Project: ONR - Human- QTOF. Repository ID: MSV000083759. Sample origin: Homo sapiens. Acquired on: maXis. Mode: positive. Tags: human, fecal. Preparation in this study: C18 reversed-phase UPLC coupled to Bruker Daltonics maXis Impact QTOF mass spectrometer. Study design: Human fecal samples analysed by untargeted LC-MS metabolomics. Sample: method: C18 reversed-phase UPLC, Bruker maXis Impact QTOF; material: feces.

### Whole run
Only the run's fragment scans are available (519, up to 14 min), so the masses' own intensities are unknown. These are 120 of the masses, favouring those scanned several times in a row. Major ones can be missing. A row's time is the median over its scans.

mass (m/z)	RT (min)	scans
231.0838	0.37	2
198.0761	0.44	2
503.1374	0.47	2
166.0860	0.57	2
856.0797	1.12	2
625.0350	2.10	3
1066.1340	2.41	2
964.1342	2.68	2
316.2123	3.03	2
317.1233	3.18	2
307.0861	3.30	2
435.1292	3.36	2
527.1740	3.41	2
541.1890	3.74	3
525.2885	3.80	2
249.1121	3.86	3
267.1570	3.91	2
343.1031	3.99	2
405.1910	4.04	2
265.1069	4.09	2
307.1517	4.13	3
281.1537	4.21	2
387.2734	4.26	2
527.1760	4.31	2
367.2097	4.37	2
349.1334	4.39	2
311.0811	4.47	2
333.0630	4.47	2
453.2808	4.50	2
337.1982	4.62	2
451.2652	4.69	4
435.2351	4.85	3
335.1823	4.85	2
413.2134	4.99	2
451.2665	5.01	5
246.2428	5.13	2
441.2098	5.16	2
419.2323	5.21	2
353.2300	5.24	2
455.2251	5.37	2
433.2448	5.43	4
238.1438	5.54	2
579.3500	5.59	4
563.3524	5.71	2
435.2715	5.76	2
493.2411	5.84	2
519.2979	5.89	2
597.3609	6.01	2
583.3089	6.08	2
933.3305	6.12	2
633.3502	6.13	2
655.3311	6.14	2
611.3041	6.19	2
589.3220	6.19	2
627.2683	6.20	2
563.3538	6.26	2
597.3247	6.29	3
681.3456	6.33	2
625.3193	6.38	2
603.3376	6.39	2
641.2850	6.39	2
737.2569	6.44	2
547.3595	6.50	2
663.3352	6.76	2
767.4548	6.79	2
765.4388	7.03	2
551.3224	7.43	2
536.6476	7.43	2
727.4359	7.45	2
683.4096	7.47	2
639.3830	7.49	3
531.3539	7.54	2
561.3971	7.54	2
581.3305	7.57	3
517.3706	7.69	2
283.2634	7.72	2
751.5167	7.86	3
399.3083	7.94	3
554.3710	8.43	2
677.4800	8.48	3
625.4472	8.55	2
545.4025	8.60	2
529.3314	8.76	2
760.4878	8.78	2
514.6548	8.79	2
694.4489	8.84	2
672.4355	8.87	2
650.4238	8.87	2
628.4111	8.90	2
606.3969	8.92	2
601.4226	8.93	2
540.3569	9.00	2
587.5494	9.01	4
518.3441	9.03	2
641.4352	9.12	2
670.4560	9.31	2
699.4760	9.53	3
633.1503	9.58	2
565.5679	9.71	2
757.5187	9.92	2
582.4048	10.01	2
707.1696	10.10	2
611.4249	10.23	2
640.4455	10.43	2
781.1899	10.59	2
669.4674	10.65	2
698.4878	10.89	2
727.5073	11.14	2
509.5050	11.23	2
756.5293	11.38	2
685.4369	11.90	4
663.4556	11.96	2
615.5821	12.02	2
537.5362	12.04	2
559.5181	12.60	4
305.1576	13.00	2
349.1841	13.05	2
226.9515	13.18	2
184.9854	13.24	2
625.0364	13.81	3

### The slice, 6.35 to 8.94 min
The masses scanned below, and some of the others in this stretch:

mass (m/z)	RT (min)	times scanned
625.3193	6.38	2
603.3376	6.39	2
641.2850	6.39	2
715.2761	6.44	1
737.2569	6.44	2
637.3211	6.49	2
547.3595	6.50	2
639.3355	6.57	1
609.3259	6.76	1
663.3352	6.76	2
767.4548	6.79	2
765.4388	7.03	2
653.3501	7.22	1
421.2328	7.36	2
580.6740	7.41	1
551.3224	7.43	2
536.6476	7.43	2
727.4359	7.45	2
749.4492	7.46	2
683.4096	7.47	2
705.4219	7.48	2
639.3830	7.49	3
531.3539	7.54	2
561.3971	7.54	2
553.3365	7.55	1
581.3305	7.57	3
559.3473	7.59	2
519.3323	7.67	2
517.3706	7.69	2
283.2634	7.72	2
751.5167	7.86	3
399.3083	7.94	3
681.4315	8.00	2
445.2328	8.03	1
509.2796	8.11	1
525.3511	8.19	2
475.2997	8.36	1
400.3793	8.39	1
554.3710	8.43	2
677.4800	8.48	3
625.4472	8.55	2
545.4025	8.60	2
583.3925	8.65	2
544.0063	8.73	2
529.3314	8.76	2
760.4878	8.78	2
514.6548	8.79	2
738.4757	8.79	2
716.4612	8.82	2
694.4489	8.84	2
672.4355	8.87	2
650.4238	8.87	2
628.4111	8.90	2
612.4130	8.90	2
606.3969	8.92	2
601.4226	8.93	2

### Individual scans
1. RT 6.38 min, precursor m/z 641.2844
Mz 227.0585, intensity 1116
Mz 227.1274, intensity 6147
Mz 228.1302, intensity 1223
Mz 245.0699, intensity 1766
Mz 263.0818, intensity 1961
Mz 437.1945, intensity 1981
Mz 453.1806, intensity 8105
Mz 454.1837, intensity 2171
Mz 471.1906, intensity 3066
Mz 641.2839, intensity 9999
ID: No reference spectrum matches. Ranked ion formulas (unconfirmed): C37H41N2O8+, score 0.10.

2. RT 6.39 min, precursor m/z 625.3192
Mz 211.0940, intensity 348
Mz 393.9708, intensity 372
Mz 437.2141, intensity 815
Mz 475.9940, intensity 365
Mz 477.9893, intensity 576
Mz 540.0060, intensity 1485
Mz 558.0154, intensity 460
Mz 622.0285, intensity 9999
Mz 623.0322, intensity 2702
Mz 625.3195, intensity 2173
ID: Ion formula probably C30H50NaO12+. This scan alone may not settle the call. Some main peaks are unassigned, so the spectrum may be mixed.

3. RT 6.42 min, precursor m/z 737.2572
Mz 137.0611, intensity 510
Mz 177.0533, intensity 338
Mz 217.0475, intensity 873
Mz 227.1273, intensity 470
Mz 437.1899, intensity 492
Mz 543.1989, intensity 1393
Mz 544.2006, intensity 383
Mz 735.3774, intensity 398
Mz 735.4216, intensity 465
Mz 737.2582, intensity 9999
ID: Ion formula probably C40H42NaO12+. (p = 0.57).
Ranked candidates for C40H42O12 [M+Na]+:
  COc1cc(C=CC(=O)OCC(Cc2ccc(O)c(OC)c2)C(COC(=O)C=Cc2ccc(O)c(OC)c2)Cc2ccc(O)c(OC)c2)ccc1O (0.44)
  none of these (0.56)
Annotated peaks:
  737.2582: precursor
  227.1273: C12H19O4+
  217.0475: C10H10NaO4+

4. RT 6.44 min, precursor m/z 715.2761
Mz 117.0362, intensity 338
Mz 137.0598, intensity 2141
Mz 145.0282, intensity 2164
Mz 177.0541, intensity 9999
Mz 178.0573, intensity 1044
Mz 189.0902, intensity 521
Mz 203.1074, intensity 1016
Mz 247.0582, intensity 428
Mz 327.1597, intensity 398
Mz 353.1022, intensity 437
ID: Ion formula probably C40H43O12+. (p = 0.88). Class: Dibenzylbutane lignans.
Annotated peaks:
  353.1022: C20H17O6+
  247.0582: C13H11O5+
  203.1074: C13H15O2+
  189.0902: C12H13O2+
  177.0541: C10H9O3+
  145.0282: C9H5O2+
  137.0598: C8H9O2+

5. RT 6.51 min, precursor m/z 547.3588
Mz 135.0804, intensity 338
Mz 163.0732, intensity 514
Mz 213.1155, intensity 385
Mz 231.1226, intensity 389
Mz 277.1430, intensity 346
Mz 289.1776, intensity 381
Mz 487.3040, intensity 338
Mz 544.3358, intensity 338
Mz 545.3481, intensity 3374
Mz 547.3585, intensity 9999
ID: Ion formula probably C30H52NaO7+. This scan alone may not settle the call.

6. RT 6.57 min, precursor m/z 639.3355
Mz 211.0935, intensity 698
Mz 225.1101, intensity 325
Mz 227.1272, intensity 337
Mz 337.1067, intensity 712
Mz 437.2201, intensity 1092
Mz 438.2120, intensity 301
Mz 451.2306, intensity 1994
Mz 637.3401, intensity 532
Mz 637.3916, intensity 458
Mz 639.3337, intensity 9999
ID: Ion formula probably C31H52NaO12+.
Annotated peaks:
  639.3337: precursor
  227.1272: C12H19O4+
  211.0935: C9H16NaO4+

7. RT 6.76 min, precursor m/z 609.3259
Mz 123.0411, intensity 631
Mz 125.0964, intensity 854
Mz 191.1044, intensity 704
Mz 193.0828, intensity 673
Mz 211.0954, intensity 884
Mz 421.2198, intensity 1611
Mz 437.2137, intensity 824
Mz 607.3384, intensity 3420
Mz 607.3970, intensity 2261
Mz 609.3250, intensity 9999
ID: Ion formula probably C30H50NaO11+. Another ion of the same compound would help confirm this.

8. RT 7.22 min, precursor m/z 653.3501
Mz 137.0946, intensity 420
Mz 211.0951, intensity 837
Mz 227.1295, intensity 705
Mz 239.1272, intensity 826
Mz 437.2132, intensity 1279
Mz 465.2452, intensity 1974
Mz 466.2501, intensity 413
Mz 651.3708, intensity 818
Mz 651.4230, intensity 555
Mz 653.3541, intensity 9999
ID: Ion formula probably C32H54NaO12+. (p = 0.57).
Annotated peaks:
  653.3541: precursor
  239.1272: C13H19O4+
  137.0946: C7H14NaO+

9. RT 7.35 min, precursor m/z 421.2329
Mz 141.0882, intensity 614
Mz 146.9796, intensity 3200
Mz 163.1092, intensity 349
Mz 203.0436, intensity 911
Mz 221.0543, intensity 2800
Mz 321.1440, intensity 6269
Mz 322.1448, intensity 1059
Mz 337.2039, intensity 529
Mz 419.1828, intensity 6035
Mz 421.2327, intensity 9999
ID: C18H39NaO7P+; most likely C18H39O7P as [M+Na]+. No structure assigned.

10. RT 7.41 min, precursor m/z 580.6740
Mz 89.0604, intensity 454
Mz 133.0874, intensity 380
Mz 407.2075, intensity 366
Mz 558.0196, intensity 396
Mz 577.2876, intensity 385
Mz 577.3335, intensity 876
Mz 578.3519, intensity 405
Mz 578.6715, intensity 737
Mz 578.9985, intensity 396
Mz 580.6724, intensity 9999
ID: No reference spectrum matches. Formula: undetermined. Low-mass fragments fit 89.0604 C4H9O2+.

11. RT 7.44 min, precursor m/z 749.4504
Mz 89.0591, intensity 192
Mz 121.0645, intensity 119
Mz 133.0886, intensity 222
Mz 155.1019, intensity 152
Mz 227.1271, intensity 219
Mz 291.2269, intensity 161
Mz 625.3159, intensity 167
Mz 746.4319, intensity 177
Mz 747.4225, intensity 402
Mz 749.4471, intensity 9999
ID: Ion formula probably C41H65O12+. This scan alone may not settle the call.

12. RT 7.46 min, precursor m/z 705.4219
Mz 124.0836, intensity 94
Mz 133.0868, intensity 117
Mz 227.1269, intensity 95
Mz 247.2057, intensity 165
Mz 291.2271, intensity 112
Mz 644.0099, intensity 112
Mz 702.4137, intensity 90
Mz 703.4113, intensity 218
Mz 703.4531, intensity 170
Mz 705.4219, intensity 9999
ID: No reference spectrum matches. Formula: undetermined.

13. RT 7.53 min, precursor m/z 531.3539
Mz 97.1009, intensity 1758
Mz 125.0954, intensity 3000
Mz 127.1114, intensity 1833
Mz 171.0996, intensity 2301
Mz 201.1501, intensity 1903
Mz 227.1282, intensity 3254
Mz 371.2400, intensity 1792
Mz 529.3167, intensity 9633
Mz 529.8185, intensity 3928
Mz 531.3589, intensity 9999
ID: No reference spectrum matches. Formula: undetermined. Low-mass fragments fit 97.1009 C7H13+.

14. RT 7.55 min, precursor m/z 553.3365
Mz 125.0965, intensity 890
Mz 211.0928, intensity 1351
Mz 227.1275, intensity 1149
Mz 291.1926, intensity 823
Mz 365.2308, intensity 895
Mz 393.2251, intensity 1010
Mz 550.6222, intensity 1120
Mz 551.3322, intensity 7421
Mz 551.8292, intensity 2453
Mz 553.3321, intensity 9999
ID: Ion formula probably C28H50NaO9+.

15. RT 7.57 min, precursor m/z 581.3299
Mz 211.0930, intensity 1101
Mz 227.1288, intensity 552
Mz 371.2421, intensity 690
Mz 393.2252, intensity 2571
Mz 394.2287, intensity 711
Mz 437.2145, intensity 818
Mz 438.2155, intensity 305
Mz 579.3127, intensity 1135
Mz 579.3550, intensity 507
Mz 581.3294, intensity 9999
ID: Ion formula probably C29H50NaO10+.
Annotated peaks:
  581.3294: precursor
  437.2145: C21H34NaO8+
  227.1288: C12H19O4+
  211.0930: C9H16NaO4+

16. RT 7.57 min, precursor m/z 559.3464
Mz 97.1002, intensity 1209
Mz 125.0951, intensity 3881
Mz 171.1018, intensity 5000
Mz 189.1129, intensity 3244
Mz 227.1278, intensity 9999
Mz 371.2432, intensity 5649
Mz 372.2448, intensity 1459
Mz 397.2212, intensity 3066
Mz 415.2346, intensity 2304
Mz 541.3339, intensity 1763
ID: Ion formula probably C29H51O10+.
Annotated peaks:
  541.3339: C29H49O9+ (loss of H2O)
  415.2346: C21H35O8+
  397.2212: C21H33O7+
  371.2432: C20H35O6+
  227.1278: C12H19O4+
  189.1129: C9H17O4+
  171.1018: C9H15O3+
  125.0951: C8H13O+
  97.1002: C7H13+

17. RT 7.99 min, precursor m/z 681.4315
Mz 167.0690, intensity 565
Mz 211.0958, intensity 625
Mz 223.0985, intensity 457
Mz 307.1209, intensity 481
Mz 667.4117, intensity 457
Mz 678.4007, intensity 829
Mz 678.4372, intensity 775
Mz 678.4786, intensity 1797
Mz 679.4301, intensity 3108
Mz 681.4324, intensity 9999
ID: Ion formula probably C39H62NaO8+. This scan alone may not settle the call.

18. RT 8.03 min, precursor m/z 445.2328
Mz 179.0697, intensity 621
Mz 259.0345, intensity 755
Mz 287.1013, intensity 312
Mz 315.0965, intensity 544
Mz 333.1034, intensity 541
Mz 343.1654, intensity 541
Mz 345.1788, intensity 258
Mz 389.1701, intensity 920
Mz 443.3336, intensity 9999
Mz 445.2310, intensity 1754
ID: Ion formula probably C20H39NaO7P+. Some main peaks are unassigned, so the spectrum may be mixed.

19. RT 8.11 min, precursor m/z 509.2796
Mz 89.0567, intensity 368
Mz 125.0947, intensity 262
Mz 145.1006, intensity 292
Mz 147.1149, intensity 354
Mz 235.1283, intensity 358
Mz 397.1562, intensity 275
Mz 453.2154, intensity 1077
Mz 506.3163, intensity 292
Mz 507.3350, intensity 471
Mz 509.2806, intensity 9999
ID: Ion formula probably C29H43NaO4P+. Another ion of the same compound would help confirm this. (p = 0.64).
Annotated peaks:
  509.2806: precursor
  453.2154: C25H35NaO4P+ (loss of C4H8)
  397.1562: C21H27NaO4P+
  145.1006: C11H13+
  125.0947: C6H14NaO+

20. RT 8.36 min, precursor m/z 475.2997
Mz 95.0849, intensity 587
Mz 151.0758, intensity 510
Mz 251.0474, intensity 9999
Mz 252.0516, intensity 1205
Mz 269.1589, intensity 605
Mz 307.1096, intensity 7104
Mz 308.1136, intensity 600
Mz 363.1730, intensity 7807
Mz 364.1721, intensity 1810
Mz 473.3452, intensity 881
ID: C28H44O4P+; most likely C28H43O4P as [M+H]+. No structure assigned. (p = 0.89). Class: Organic phosphoric acids and derivatives.
Annotated peaks:
  363.1730: C20H28O4P+
  307.1096: C16H20O4P+
  95.0849: C7H11+

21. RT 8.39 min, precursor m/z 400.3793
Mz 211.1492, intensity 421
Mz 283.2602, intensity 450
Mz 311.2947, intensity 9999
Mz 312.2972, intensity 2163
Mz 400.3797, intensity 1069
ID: Ion formula probably C24H50NO3+. (p = 0.86).
Ranked candidates for C24H50NO3 [M]+:
  2-hydroxyethyl-dimethyl-(2-octadecanoyloxyethyl)azanium, CCCCCCCCCCCCCCCCCC(=O)OCC[N+](C)(C)CCO (0.45)
  none of these (0.55)
Annotated peaks:
  400.3797: precursor
  311.2947: C20H39O2+ (loss of C4H11NO)

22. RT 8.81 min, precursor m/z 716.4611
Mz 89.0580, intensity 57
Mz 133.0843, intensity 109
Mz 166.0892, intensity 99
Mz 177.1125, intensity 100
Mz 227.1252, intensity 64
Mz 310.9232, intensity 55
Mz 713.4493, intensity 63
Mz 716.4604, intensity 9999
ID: Ion formula probably C34H70NO12S+. This scan alone may not settle the call.

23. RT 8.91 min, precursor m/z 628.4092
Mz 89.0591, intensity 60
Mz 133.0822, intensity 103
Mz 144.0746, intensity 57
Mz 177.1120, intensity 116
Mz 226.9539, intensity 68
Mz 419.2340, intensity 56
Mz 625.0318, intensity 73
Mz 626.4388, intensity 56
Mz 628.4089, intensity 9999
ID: Ion formula probably C30H62NO10S+. This scan alone may not settle the call.

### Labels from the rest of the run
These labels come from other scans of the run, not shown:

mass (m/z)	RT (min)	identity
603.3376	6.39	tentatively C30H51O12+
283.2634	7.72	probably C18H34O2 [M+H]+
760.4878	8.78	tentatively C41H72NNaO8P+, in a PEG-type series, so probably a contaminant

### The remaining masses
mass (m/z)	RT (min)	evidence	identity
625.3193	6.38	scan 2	tentatively C30H50NaO12+ (the spectrum may be mixed)
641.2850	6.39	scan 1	unlabelled
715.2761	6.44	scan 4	tentatively C40H43O12+
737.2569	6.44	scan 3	tentatively C40H42NaO12+
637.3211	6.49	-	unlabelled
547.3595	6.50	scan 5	tentatively C30H52NaO7+
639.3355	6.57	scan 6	tentatively C31H52NaO12+
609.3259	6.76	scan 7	tentatively C30H50NaO11+
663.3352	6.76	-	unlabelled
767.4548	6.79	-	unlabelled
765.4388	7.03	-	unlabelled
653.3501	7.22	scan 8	tentatively C32H54NaO12+
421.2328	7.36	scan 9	probably C18H39O7P [M+Na]+
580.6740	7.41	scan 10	unlabelled
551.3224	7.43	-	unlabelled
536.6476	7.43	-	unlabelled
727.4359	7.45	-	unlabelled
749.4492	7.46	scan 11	tentatively C41H65O12+
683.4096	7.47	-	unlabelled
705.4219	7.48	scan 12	unlabelled
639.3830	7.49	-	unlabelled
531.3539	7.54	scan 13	unlabelled
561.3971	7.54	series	probably a PEG-type polymer or detergent, in a series 44.026 Da apart in neutral mass
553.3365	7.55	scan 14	tentatively C28H50NaO9+
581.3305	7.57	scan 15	tentatively C29H50NaO10+
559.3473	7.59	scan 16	tentatively C29H51O10+
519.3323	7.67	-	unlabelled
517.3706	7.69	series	probably a PEG-type polymer or detergent, in a series 44.026 Da apart in neutral mass
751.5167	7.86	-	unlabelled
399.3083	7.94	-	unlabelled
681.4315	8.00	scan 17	tentatively C39H62NaO8+
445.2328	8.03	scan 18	tentatively C20H39NaO7P+ (the spectrum may be mixed)
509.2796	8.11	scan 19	tentatively C29H43NaO4P+
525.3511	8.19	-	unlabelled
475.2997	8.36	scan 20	probably C28H43O4P [M+H]+
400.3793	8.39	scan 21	tentatively C24H50NO3+
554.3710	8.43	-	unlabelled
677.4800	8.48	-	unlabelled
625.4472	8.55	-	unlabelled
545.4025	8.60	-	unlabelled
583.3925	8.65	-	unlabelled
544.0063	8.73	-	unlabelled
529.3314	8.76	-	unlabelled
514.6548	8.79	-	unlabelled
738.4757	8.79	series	probably a PEG-type polymer or detergent, in a series 44.026 Da apart in neutral mass
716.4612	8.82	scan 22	tentatively C34H70NO12S+, in a PEG-type series, so probably a contaminant
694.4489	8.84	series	probably a PEG-type polymer or detergent, in a series 44.026 Da apart in neutral mass
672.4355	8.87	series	probably a PEG-type polymer or detergent, in a series 44.026 Da apart in neutral mass
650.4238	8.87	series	probably a PEG-type polymer or detergent, in a series 44.026 Da apart in neutral mass
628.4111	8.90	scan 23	tentatively C30H62NO10S+, in a PEG-type series, so probably a contaminant
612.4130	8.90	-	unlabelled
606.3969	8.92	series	probably a PEG-type polymer or detergent, in a series 44.026 Da apart in neutral mass
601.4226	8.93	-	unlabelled